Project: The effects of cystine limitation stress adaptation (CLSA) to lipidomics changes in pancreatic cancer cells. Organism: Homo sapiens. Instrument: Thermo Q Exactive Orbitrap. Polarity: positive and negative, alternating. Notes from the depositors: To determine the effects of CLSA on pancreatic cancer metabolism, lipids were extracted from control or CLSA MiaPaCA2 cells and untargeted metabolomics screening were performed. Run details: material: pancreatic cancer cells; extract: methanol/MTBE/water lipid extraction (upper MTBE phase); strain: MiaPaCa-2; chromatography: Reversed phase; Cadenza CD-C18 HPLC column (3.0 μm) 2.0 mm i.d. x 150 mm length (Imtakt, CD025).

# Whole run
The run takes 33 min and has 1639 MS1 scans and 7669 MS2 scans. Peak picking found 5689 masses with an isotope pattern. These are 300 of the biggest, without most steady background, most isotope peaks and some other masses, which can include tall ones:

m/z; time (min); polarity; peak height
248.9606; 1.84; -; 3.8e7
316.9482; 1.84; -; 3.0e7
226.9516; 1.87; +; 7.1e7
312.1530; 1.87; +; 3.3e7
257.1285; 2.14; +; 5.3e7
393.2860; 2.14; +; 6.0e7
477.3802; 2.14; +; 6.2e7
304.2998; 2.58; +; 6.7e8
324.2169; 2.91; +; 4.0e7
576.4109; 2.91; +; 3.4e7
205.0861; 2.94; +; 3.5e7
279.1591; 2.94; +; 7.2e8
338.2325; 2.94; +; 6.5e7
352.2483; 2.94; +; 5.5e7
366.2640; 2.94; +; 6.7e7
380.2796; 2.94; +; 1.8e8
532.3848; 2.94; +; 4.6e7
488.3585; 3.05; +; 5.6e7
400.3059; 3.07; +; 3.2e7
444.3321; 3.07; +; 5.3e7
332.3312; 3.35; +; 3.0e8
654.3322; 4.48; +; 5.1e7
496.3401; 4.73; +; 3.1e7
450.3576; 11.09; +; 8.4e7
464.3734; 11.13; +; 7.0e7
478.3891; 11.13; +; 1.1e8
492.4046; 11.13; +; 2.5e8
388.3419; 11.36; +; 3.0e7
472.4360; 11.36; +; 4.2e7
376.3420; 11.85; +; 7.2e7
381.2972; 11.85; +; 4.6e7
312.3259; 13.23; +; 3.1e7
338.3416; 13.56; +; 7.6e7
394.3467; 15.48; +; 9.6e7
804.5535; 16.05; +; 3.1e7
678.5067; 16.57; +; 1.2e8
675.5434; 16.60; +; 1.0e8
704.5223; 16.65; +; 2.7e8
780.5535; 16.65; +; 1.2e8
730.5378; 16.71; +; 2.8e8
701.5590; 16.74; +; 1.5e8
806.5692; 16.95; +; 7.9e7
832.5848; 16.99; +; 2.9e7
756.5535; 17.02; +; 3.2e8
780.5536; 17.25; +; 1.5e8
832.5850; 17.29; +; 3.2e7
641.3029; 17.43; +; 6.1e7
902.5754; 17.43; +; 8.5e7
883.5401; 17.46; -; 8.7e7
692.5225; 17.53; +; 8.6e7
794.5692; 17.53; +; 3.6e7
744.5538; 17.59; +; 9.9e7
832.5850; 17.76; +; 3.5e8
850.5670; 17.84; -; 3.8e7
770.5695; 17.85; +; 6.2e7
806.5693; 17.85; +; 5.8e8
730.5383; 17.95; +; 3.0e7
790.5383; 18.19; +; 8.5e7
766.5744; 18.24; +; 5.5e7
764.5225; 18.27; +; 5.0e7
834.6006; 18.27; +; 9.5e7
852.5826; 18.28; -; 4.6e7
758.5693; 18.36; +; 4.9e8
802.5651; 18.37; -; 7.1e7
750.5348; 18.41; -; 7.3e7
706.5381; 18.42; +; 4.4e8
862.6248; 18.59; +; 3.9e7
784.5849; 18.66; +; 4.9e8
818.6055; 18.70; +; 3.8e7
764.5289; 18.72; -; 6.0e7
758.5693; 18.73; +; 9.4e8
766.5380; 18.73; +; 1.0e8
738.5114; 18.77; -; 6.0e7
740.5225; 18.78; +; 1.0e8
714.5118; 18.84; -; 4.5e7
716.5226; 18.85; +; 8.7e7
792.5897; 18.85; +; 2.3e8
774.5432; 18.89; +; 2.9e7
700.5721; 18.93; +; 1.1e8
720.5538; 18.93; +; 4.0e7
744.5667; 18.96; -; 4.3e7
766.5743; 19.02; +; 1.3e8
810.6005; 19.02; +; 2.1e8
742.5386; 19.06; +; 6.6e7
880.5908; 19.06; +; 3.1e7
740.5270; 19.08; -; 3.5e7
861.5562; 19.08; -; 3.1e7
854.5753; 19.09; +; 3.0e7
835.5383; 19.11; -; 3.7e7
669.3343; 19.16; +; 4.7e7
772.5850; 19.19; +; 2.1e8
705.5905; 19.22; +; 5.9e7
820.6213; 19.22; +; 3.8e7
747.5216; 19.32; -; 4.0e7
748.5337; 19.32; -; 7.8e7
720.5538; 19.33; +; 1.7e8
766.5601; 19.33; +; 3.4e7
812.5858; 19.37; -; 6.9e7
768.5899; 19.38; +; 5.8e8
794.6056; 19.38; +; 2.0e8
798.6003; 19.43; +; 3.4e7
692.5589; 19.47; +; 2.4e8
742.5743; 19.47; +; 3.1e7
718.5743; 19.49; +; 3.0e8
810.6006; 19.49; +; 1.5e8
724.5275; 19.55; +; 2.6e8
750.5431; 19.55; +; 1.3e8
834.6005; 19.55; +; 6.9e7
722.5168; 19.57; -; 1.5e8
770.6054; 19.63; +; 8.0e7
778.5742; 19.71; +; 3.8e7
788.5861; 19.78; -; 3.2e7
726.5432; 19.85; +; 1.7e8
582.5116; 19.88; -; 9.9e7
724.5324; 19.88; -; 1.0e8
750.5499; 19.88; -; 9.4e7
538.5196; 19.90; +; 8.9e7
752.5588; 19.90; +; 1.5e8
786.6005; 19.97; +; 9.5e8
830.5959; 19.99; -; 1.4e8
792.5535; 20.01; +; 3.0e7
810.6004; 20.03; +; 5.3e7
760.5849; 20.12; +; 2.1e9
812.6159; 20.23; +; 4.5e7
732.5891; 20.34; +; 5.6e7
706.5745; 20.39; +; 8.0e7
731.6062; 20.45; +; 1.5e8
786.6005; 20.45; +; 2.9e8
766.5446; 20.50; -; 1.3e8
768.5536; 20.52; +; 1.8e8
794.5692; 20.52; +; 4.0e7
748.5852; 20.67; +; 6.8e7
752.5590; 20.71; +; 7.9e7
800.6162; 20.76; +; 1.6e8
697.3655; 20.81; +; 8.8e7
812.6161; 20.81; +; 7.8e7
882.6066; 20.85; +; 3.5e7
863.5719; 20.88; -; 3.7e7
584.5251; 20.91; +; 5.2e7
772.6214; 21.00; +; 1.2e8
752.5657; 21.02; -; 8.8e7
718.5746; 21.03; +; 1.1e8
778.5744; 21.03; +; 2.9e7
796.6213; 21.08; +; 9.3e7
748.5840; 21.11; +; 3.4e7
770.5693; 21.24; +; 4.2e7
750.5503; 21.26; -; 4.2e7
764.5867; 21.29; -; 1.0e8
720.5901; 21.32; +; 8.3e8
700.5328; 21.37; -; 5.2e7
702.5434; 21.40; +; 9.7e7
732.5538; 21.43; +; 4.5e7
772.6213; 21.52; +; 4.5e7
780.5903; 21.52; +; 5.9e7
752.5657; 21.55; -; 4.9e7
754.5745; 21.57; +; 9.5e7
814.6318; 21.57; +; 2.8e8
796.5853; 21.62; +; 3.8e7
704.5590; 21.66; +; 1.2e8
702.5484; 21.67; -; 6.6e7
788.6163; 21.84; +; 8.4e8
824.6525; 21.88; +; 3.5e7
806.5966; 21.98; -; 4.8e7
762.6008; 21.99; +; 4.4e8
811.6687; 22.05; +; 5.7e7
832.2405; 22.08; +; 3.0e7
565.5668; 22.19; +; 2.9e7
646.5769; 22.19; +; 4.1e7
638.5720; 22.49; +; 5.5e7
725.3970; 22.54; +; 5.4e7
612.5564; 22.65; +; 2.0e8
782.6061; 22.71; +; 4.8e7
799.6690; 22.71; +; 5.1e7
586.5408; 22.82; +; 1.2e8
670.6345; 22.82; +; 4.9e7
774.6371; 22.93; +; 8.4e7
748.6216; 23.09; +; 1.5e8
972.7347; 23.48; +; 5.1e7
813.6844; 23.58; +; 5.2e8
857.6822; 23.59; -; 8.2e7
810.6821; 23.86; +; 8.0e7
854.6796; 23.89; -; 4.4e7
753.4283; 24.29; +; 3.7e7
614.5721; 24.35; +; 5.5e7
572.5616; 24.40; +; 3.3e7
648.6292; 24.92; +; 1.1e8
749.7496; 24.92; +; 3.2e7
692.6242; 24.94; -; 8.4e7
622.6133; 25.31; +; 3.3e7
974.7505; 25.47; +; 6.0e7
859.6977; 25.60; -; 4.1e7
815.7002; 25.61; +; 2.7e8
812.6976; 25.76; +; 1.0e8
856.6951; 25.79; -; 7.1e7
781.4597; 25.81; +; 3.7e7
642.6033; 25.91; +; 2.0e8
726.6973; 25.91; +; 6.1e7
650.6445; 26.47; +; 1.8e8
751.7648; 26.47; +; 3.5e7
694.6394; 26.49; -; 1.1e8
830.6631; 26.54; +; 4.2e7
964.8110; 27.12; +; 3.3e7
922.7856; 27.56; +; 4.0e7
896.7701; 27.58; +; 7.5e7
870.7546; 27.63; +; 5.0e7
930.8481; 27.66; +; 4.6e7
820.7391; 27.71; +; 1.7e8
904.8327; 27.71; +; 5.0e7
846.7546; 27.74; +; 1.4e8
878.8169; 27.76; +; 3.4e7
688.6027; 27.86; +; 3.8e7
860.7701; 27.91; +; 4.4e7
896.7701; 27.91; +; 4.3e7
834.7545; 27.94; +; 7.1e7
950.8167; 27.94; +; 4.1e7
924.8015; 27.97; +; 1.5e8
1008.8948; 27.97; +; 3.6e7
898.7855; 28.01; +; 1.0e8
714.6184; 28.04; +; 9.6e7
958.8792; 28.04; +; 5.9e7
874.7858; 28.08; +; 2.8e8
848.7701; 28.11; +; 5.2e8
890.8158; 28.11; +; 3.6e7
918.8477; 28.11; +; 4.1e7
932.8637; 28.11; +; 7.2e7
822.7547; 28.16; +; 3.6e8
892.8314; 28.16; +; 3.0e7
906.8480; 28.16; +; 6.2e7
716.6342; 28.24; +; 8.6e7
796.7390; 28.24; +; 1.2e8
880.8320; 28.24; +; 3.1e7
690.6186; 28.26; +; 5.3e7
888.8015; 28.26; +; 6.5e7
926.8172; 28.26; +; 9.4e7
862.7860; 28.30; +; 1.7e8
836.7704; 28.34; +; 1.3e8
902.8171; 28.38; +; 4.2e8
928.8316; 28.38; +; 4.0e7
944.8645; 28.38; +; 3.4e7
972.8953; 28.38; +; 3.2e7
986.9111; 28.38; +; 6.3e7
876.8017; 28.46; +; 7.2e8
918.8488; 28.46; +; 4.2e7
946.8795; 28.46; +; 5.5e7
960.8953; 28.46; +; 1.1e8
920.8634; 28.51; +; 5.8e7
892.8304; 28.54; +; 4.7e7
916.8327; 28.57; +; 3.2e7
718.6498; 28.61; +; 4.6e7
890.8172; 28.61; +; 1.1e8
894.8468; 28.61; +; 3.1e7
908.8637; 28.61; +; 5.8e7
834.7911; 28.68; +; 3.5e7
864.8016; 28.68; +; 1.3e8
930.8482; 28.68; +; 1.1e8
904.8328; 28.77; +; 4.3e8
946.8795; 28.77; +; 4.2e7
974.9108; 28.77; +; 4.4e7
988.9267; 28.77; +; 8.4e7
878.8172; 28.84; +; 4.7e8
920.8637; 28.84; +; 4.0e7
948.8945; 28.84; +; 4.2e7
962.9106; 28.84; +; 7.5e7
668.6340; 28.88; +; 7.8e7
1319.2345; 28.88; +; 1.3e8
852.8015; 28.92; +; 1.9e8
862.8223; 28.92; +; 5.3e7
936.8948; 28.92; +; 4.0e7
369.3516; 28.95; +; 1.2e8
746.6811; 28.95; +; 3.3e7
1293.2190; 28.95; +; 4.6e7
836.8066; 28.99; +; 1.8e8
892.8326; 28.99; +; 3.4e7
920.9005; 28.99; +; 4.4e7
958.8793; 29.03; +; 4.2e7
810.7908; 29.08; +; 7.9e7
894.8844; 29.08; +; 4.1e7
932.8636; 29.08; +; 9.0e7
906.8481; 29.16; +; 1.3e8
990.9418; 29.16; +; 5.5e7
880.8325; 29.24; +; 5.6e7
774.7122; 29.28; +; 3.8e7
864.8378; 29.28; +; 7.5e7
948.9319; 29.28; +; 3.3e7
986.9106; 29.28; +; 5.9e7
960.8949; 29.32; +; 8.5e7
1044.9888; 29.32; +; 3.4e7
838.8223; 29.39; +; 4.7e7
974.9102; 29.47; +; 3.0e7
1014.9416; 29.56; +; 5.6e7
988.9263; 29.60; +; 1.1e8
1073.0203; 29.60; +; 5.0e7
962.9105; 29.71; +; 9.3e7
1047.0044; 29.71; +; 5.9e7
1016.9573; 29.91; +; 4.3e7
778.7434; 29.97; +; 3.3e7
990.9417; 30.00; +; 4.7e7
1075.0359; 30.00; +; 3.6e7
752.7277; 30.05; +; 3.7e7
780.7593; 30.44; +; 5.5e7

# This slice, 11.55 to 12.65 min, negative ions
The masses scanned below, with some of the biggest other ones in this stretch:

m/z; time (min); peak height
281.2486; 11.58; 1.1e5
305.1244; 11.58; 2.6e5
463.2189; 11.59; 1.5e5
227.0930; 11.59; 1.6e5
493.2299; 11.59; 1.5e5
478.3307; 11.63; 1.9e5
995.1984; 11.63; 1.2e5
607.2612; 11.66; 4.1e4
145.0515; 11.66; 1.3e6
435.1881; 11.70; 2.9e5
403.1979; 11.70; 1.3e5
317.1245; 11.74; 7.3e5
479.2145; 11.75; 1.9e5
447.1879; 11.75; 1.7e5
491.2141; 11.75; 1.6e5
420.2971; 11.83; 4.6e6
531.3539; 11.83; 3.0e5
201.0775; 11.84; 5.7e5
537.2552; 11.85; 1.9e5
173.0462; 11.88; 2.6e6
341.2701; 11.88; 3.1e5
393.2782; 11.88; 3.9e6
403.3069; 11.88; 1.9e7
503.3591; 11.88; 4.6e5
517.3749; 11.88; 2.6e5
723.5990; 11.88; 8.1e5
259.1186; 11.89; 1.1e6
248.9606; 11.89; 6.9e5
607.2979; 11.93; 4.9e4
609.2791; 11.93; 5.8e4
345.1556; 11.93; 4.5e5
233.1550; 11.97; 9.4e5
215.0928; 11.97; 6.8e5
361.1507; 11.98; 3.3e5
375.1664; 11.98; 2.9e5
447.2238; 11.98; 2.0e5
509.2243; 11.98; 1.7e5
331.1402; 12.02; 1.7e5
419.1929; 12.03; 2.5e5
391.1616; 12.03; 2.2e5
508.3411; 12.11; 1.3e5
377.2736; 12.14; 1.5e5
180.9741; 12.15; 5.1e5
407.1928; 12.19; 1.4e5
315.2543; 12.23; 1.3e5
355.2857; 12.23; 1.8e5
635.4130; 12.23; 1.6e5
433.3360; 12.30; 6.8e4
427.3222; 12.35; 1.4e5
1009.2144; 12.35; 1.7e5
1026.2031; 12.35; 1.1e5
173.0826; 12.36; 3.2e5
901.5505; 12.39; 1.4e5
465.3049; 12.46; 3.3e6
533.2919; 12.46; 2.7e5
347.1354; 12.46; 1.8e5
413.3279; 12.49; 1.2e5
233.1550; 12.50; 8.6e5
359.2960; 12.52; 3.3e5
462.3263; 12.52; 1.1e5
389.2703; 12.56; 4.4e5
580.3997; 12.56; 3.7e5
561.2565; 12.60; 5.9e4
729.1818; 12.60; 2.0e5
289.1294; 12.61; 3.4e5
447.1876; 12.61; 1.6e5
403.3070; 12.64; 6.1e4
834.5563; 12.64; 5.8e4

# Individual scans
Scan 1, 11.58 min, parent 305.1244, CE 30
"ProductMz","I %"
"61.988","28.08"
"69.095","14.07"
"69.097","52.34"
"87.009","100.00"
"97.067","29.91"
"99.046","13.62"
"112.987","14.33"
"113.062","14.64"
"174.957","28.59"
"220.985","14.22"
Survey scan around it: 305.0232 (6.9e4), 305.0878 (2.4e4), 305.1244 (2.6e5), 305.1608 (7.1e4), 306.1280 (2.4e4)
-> Ion formula probably C13H21O8-. This ion alone may not settle the call.

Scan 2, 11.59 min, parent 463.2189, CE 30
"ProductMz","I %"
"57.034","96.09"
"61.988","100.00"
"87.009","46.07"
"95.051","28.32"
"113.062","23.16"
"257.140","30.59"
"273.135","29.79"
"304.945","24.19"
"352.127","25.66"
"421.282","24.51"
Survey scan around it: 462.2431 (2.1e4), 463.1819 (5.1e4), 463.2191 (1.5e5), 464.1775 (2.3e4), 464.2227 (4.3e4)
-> Fragments with one fitting formula: 95.051 C6H7O-, 87.009 C3H3O3-, 57.034 C3H5O-. Tentative formulas, best first: C22H31N4O7- 0.11. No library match.

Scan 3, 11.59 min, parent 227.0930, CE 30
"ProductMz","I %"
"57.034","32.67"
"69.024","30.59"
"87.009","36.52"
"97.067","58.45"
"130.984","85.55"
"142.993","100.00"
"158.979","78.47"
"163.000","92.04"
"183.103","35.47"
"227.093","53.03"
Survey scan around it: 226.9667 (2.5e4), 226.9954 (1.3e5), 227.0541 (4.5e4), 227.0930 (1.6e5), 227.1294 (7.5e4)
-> The ion is C11H15O5-. This ion alone may not settle the call. The spectrum may be mixed.

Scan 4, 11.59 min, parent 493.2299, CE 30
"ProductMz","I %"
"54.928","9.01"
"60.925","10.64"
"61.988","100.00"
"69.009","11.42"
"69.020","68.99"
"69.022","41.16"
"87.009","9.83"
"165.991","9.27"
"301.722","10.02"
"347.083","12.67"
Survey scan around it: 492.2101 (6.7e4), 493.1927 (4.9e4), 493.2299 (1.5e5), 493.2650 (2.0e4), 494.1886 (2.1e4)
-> Fragments with one fitting formula: 87.009 C3H3O3-, 69.009 C2HN2O-. No confident formula. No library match.

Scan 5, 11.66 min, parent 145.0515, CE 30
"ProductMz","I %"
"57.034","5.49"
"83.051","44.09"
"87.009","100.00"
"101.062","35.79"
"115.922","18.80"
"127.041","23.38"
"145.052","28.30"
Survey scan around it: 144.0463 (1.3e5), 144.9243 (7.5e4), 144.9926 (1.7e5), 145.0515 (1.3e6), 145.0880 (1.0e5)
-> Ion formula probably C6H9O4-.
Assigned peaks: 145.052: precursor | 127.041: C6H7O3- (H2O lost) | 101.062: C5H9O2- (CO2 lost) | 87.009: C3H3O3- (C3H6O lost) | 83.051: C5H7O- (CH2O3 lost) | 57.034: C3H5O- (C3H4O3 lost)

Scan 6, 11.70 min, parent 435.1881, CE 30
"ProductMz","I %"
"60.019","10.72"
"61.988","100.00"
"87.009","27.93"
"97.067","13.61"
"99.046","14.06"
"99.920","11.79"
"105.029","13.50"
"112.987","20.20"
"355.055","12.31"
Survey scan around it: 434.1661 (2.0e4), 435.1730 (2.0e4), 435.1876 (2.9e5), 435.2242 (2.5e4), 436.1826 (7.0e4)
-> Ion formula probably C19H31O11-. This ion alone may not settle the call. Much of the strong signal is not assigned to this ion.

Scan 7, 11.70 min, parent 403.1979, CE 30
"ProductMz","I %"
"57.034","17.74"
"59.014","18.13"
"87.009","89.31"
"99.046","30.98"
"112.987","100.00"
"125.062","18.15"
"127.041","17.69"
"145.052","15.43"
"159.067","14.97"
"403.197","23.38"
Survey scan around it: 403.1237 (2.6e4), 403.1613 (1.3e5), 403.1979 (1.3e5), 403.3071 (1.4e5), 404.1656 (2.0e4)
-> Fragments with one fitting formula: 125.062 C7H9O2-, 87.009 C3H3O3-, 59.014 C2H3O2-, 57.034 C3H5O-. No confident formula. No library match. The spectrum may be mixed.

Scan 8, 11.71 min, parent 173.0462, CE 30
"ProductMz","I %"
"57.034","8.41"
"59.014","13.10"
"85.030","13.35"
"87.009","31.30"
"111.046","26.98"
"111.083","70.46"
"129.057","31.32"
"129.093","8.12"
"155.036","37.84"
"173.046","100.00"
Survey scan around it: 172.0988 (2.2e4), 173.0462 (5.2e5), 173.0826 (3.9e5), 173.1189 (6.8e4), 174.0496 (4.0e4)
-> The ion is C7H9O5-.
Assigned peaks: 173.046: precursor | 155.036: C7H7O4- (H2O lost) | 129.057: C6H9O3- (CO2 lost) | 111.046: C6H7O2- (CH2O3 lost) | 87.009: C3H3O3- (C4H6O2 lost) | 85.030: C4H5O2- (C3H4O3 lost) | 59.014: C2H3O2- | 57.034: C3H5O-

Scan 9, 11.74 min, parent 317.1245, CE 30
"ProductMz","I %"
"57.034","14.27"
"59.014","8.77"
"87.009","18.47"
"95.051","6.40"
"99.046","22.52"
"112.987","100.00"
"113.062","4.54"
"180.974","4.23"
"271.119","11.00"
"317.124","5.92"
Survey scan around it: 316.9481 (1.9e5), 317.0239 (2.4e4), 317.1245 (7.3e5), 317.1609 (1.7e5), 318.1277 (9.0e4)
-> Ion formula probably C14H21O8-. This spectrum alone may not be enough to confirm it.

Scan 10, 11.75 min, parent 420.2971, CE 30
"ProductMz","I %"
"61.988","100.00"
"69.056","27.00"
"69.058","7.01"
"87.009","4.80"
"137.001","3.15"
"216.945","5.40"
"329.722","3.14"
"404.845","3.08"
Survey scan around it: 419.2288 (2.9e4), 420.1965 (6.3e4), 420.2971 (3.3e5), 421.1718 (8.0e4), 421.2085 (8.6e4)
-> Tentative formulas, best first: C21H42NO7- 0.68. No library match.

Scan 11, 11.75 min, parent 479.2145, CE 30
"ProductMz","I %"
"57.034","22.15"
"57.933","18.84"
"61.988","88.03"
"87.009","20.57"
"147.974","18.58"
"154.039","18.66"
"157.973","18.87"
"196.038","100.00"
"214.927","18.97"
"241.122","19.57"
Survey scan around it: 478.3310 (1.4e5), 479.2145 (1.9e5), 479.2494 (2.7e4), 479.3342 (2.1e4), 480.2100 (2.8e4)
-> Fragments with one fitting formula: 87.009 C3H3O3-, 57.034 C3H5O-. No confident formula. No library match.

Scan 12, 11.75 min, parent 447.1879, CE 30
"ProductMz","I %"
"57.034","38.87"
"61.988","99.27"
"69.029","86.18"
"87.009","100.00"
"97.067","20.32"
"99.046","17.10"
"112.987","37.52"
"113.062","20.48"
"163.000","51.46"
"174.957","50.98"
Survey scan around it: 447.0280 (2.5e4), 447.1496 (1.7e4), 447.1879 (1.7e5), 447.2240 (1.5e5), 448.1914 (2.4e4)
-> Fragments with one fitting formula: 87.009 C3H3O3-, 57.034 C3H5O-. No confident formula. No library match. The spectrum may be mixed.

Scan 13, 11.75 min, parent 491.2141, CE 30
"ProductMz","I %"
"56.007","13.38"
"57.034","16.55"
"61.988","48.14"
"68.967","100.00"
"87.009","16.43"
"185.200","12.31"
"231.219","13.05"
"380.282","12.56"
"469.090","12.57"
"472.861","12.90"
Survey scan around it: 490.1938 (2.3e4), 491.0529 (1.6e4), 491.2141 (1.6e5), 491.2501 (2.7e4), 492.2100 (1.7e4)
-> Ion formula probably C22H35O12-. A better scan would help confirm this. Much of the strong signal is not assigned to this ion.

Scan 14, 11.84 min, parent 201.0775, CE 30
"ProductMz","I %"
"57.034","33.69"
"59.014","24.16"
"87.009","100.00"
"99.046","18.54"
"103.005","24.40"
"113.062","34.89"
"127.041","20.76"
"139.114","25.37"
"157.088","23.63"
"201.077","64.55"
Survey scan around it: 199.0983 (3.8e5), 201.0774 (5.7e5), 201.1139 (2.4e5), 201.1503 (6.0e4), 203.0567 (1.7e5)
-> Ion formula probably C9H13O5-.
Assigned peaks: 201.077: precursor | 157.088: C8H13O3- (CO2 lost) | 127.041: C6H7O3- (C3H6O2 lost) | 113.062: C6H9O2- (C3H4O3 lost) | 103.005: C3H3O4- (C6H10O lost) | 99.046: C5H7O2- | 87.009: C3H3O3- | 59.014: C2H3O2- | 57.034: C3H5O-

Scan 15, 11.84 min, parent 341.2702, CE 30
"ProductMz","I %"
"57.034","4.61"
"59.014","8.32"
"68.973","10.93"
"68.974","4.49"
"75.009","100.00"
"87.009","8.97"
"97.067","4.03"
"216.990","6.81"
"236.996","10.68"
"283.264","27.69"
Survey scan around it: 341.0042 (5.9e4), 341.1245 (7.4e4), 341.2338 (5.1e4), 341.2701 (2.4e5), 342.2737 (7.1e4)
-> Ion C20H37O4-, likely [M-H]- of C20H38O4; structure open.
Candidates for C20H38O4 [M-H]-, with the chance of each: FAHFA 18:0/2:0, CCCCCCCCCCCCCCCCCC(=O)OCC(=O)O, p=9% | (2-hydroxyacetyl) octadecanoate, CCCCCCCCCCCCCCCCCC(=O)OC(=O)CO, p=4% | not listed, p=87%
Assigned peaks: 283.264: C18H35O2- (C2H2O2 lost) | 97.067: C6H9O- | 87.009: C3H3O3- | 75.009: C2H3O3- | 59.014: C2H3O2- | 57.034: C3H5O-

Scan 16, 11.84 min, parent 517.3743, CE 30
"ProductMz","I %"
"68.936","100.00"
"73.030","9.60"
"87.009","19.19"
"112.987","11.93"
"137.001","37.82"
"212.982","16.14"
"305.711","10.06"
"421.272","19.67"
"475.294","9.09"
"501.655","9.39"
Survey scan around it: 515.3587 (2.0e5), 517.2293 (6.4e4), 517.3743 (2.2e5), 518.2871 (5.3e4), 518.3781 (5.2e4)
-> Fragments with one fitting formula: 87.009 C3H3O3-, 73.030 C3H5O2-. No confident formula. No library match.

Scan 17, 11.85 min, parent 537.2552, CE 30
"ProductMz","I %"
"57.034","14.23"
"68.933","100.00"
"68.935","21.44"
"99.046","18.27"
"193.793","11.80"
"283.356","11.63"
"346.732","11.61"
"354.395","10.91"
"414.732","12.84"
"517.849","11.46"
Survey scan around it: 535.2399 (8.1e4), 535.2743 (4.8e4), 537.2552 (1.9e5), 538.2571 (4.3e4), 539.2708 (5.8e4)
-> Fragments with one fitting formula: 99.046 C5H7O2-, 57.034 C3H5O-. No confident formula. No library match.

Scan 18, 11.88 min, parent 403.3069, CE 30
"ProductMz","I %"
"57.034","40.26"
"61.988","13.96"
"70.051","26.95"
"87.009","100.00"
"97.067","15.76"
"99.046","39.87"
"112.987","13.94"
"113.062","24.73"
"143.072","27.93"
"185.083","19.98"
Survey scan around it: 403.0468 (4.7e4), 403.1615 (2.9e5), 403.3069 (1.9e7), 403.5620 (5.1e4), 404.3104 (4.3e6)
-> Fragments with one fitting formula: 143.072 C7H11O3-, 87.009 C3H3O3-, 57.034 C3H5O-. No confident formula. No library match.

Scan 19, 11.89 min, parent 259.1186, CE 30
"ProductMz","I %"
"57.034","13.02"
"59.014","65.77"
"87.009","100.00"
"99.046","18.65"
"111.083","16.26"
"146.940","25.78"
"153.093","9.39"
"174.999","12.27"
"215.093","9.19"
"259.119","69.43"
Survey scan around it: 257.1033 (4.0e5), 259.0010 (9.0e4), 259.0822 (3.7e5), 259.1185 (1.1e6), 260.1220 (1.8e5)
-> Ion formula probably C12H19O6-.
Assigned peaks: 259.119: precursor | 215.093: C10H15O5- (C2H4O lost) | 153.093: C9H13O2- | 111.083: C7H11O- | 99.046: C5H7O2- | 87.009: C3H3O3- | 59.014: C2H3O2- | 57.034: C3H5O-

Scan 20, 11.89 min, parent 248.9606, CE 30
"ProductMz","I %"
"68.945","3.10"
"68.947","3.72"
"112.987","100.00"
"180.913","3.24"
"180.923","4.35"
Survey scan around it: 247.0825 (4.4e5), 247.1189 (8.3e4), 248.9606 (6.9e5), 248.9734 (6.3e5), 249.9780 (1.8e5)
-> Reads as inorganic or metal-containing ion.

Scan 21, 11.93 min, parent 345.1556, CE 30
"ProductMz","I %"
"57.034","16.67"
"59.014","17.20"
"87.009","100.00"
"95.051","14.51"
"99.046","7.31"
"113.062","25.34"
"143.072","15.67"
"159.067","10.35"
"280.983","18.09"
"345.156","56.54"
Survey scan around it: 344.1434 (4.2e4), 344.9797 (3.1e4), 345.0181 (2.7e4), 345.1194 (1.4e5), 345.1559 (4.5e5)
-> Ion formula probably C16H25O8-. This spectrum alone may not be enough to confirm it.
Assigned peaks: 345.156: precursor | 143.072: C7H11O3- | 113.062: C6H9O2- | 99.046: C5H7O2- | 95.051: C6H7O- | 87.009: C3H3O3- | 59.014: C2H3O2- | 57.034: C3H5O-

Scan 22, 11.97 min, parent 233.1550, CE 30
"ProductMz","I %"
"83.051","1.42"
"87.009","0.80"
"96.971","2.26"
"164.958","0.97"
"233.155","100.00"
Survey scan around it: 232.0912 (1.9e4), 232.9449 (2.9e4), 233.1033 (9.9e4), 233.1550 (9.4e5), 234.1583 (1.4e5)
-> Ion formula probably C15H21O2-.

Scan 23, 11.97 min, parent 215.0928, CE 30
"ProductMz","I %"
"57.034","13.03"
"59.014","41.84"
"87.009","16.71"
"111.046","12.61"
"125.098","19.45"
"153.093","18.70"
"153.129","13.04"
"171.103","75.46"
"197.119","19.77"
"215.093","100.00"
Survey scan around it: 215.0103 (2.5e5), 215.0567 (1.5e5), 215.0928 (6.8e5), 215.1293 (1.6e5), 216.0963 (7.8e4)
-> Ion formula probably C10H15O5-.
Assigned peaks: 215.093: precursor | 171.103: C9H15O3- (CO2 lost) | 153.093: C9H13O2- (CH2O3 lost) | 125.098: C8H13O- (C2H2O4 lost) | 111.046: C6H7O2- | 87.009: C3H3O3- | 59.014: C2H3O2- | 57.034: C3H5O-

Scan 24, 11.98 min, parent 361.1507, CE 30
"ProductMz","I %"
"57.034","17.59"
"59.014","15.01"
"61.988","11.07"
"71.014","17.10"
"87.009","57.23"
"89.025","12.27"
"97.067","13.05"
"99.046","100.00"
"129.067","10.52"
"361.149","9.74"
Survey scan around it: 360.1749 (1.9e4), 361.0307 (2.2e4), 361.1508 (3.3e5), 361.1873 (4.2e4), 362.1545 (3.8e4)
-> Ion formula probably C16H25O9-. A better scan would help confirm this.
Assigned peaks: 361.149: precursor | 99.046: C5H7O2- | 97.067: C6H9O- | 89.025: C3H5O3- | 87.009: C3H3O3- | 71.014: C3H3O2- | 59.014: C2H3O2- | 57.034: C3H5O-

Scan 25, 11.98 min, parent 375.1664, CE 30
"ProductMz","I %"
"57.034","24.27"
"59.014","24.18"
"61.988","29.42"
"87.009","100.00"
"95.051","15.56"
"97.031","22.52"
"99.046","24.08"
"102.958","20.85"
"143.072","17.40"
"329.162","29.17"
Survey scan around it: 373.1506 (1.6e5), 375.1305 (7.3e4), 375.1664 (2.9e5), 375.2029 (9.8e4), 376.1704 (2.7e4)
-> Ion formula probably C17H27O9-. This spectrum alone may not be enough to confirm it.
Assigned peaks: 329.162: C16H25O7- (CH2O2 lost) | 143.072: C7H11O3- | 97.031: C5H5O2- | 95.051: C6H7O- | 87.009: C3H3O3- | 59.014: C2H3O2- | 57.034: C3H5O-

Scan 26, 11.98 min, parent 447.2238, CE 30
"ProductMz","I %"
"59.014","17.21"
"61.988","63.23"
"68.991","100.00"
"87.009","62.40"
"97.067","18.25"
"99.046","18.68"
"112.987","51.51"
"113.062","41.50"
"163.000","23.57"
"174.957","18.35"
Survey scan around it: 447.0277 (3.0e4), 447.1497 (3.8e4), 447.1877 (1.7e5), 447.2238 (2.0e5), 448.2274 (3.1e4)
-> Fragments with one fitting formula: 97.067 C6H9O-, 87.009 C3H3O3-, 59.014 C2H3O2-. No confident formula. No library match. The spectrum may be mixed.

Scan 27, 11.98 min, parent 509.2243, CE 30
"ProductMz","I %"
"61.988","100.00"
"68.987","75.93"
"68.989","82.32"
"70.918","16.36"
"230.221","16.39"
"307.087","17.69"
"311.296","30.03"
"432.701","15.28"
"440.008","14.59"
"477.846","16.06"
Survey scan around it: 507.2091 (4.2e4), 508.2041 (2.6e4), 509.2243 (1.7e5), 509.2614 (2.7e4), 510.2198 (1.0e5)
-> Ion formula probably C22H37O13-. This ion alone may not settle the call. Much of the strong signal is not assigned to this ion.

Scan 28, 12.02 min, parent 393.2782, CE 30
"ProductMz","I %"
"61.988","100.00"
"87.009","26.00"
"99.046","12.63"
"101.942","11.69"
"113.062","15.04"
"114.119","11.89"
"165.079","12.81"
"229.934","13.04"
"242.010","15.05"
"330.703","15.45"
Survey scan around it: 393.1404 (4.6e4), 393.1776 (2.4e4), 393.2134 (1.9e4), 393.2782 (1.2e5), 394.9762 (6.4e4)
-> Fragments with one fitting formula: 87.009 C3H3O3-. Tentative formulas, best first: C19H41N2O4S- 0.13. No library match.

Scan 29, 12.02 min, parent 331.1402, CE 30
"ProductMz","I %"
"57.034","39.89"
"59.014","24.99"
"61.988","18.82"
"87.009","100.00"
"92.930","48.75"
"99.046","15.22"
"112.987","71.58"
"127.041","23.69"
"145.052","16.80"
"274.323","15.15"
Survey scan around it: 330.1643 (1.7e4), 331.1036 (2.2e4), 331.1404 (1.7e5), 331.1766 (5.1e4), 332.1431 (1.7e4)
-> Fragments with one fitting formula: 87.009 C3H3O3-, 59.014 C2H3O2-, 57.034 C3H5O-. No confident formula. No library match.

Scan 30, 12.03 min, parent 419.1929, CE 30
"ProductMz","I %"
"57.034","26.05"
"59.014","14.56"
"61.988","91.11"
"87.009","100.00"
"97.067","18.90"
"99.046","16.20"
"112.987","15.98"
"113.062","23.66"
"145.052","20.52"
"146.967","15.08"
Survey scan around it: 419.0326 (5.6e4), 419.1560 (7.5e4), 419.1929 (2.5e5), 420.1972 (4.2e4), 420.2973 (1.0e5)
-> Likely magnesium adduct ion: MgC18H34NO6Cl-.

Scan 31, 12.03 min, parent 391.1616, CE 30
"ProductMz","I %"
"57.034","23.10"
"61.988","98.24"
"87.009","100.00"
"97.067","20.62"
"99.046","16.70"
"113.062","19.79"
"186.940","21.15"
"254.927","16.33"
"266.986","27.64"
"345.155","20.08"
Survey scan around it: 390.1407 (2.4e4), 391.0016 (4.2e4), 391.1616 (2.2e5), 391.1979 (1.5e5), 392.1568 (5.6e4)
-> Mass differences fit CH2O2 to 345.155. Fragments with one fitting formula: 87.009 C3H3O3-, 57.034 C3H5O-. No confident formula. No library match.

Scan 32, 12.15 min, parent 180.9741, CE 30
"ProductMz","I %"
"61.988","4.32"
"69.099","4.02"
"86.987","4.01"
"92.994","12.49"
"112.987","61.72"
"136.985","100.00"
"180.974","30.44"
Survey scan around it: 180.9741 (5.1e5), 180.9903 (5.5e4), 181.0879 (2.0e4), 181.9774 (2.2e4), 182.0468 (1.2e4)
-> Reads as inorganic or metal-containing ion.

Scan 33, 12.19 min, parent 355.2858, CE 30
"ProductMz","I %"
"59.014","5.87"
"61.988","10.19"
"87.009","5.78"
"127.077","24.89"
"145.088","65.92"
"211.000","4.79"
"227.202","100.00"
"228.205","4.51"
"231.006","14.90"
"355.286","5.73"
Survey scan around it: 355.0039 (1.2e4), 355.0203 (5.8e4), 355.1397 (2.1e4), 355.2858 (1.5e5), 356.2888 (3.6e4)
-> The ion is C21H39O4-. Class: Fatty Acyls.
Assigned peaks: 355.286: precursor | 227.202: C14H27O2- | 145.088: C7H13O3- | 127.077: C7H11O2- | 87.009: C3H3O3- | 59.014: C2H3O2-

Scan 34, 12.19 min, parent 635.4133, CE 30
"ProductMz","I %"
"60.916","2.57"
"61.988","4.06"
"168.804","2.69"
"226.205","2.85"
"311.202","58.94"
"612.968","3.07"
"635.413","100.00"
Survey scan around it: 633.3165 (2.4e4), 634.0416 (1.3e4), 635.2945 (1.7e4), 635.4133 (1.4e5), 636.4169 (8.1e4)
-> Tentative formulas, best first: C31H59N2O11- 0.26. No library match.

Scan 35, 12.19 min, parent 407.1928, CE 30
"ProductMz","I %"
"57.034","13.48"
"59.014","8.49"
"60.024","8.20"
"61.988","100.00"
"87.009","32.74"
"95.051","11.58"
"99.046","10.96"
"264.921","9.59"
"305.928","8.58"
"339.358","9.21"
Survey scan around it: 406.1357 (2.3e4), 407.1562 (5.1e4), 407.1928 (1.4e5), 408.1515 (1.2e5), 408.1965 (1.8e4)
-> Fragments with one fitting formula: 95.051 C6H7O-, 87.009 C3H3O3-, 59.014 C2H3O2-, 57.034 C3H5O-. No confident formula. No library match.

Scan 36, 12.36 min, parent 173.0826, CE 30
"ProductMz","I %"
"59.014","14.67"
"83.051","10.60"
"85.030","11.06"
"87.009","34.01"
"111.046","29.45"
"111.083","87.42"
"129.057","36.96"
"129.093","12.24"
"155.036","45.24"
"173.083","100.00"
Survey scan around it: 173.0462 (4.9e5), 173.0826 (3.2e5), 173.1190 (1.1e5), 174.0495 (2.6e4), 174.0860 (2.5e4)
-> Ion C8H13O4-, likely [M-H]- of C8H14O4; structure open.
Assigned peaks: 173.083: precursor | 129.057: C6H9O3- (C2H4O lost) | 111.083: C7H11O- (CH2O3 lost) | 111.046: C6H7O2- (C2H6O2 lost) | 87.009: C3H3O3- (C5H10O lost) | 85.030: C4H5O2- (C4H8O2 lost) | 83.051: C5H7O- (C3H6O3 lost) | 59.014: C2H3O2-

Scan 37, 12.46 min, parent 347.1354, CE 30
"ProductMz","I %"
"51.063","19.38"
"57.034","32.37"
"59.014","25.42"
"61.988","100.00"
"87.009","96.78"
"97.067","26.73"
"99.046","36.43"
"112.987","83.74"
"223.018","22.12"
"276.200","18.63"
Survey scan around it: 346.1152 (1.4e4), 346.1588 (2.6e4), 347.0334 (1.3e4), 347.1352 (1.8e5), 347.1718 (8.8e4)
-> Fragments with one fitting formula: 87.009 C3H3O3-, 59.014 C2H3O2-, 57.034 C3H5O-. No confident formula. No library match.

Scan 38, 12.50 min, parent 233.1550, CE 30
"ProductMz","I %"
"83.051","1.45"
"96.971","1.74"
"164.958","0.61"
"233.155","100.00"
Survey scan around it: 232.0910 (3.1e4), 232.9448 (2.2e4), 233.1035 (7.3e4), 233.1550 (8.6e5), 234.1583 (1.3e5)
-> Ion formula probably C15H21O2-. A better scan would help confirm this.

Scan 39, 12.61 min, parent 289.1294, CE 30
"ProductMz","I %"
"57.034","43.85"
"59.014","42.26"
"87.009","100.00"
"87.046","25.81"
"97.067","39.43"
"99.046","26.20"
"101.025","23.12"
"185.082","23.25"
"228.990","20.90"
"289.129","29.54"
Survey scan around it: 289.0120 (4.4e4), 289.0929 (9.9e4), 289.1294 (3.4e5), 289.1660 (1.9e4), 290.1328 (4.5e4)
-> Ion formula probably C13H21O7-.
Assigned peaks: 289.129: precursor | 185.082: C9H13O4- | 101.025: C4H5O3- | 99.046: C5H7O2- | 97.067: C6H9O- | 87.046: C4H7O2- | 87.009: C3H3O3- | 59.014: C2H3O2- | 57.034: C3H5O-

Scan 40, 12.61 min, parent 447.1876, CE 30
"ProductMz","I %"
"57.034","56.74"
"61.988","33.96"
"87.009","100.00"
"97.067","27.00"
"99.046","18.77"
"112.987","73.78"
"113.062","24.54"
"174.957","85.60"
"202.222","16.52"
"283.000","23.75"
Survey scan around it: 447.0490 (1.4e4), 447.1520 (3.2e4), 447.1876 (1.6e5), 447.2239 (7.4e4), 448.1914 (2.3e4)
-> Fragments with one fitting formula: 87.009 C3H3O3-, 57.034 C3H5O-. No confident formula. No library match.

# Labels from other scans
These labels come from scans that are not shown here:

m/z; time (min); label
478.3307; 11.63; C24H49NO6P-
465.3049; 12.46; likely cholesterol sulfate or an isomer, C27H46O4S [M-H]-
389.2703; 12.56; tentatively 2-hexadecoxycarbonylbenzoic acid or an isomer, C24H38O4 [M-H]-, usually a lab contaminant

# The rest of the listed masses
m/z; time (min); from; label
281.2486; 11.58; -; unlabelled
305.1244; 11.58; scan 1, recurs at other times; tentatively C13H21O8- (perhaps background, or a peak's tail)
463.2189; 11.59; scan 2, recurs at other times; unlabelled (perhaps background, or a peak's tail)
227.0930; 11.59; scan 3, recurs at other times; probably C11H15O5- (the spectrum may be mixed) (perhaps background, or a peak's tail)
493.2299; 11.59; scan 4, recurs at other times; unlabelled (perhaps background, or a peak's tail)
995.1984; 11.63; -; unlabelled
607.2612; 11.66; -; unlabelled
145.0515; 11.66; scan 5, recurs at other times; tentatively C6H9O4- (perhaps background, or a peak's tail)
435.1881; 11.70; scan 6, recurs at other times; tentatively C19H31O11- (the spectrum may be mixed) (perhaps background, or a peak's tail)
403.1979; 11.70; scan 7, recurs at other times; unlabelled (perhaps background, or a peak's tail)
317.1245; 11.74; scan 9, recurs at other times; tentatively C14H21O8- (perhaps background, or a peak's tail)
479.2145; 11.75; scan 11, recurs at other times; unlabelled (perhaps background, or a peak's tail)
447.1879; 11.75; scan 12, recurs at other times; unlabelled (perhaps background, or a peak's tail)
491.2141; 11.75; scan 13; tentatively C22H35O12- (the spectrum may be mixed)
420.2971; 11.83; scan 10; unlabelled
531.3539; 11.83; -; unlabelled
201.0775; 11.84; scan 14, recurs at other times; tentatively C9H13O5- (perhaps background, or a peak's tail)
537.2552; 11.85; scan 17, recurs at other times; unlabelled (perhaps background, or a peak's tail)
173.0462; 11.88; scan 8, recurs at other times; C7H9O5- (perhaps background, or a peak's tail)
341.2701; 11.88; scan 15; probably C20H38O4 [M-H]-
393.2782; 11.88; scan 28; unlabelled
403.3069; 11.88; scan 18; unlabelled
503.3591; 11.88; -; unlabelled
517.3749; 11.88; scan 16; unlabelled
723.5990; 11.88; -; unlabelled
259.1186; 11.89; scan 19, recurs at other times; tentatively C12H19O6- (perhaps background, or a peak's tail)
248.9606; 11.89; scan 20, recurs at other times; probably an inorganic or metal-containing ion (perhaps background, or a peak's tail)
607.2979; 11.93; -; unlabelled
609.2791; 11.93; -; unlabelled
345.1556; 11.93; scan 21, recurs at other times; tentatively C16H25O8- (perhaps background, or a peak's tail)
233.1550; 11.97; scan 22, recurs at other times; tentatively C15H21O2- (perhaps background, or a peak's tail)
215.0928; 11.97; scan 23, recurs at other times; tentatively C10H15O5- (perhaps background, or a peak's tail)
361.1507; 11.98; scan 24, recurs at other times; tentatively C16H25O9- (perhaps background, or a peak's tail)
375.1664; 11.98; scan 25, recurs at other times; tentatively C17H27O9- (perhaps background, or a peak's tail)
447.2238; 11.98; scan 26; unlabelled
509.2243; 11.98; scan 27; tentatively C22H37O13- (the spectrum may be mixed)
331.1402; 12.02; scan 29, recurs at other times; unlabelled (perhaps background, or a peak's tail)
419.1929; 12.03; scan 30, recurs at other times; probably a magnesium adduct ion (perhaps background, or a peak's tail)
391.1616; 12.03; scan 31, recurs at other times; unlabelled (perhaps background, or a peak's tail)
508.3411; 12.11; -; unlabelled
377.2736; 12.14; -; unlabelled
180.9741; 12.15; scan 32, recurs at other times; probably an inorganic or metal-containing ion (perhaps background, or a peak's tail)
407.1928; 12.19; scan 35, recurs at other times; unlabelled (perhaps background, or a peak's tail)
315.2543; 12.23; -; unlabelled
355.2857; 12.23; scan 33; C21H39O4-
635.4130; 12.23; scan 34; unlabelled
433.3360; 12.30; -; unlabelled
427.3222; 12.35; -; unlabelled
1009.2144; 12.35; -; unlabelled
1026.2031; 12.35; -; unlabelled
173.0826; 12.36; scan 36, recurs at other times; probably C8H14O4 [M-H]- (perhaps background, or a peak's tail)
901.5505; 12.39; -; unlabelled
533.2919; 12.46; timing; probably [M-H+HCOONa]- of the molecule that gives 465.3049 (likely cholesterol sulfate or an isomer)
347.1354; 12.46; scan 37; unlabelled
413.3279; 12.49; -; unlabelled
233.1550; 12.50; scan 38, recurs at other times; tentatively C15H21O2- (perhaps background, or a peak's tail)
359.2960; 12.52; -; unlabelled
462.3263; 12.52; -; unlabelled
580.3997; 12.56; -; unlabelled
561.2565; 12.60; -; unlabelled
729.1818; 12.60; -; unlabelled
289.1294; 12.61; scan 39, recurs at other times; tentatively C13H21O7- (perhaps background, or a peak's tail)
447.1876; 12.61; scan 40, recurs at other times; unlabelled (perhaps background, or a peak's tail)
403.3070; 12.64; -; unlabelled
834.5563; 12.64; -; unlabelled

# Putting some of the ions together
- At 12.46 min, 2 masses probably come from one molecule, likely cholesterol sulfate or an isomer (C27H46O4S): 465.3049 [M-H]- and 533.2919 [M-H+HCOONa]-.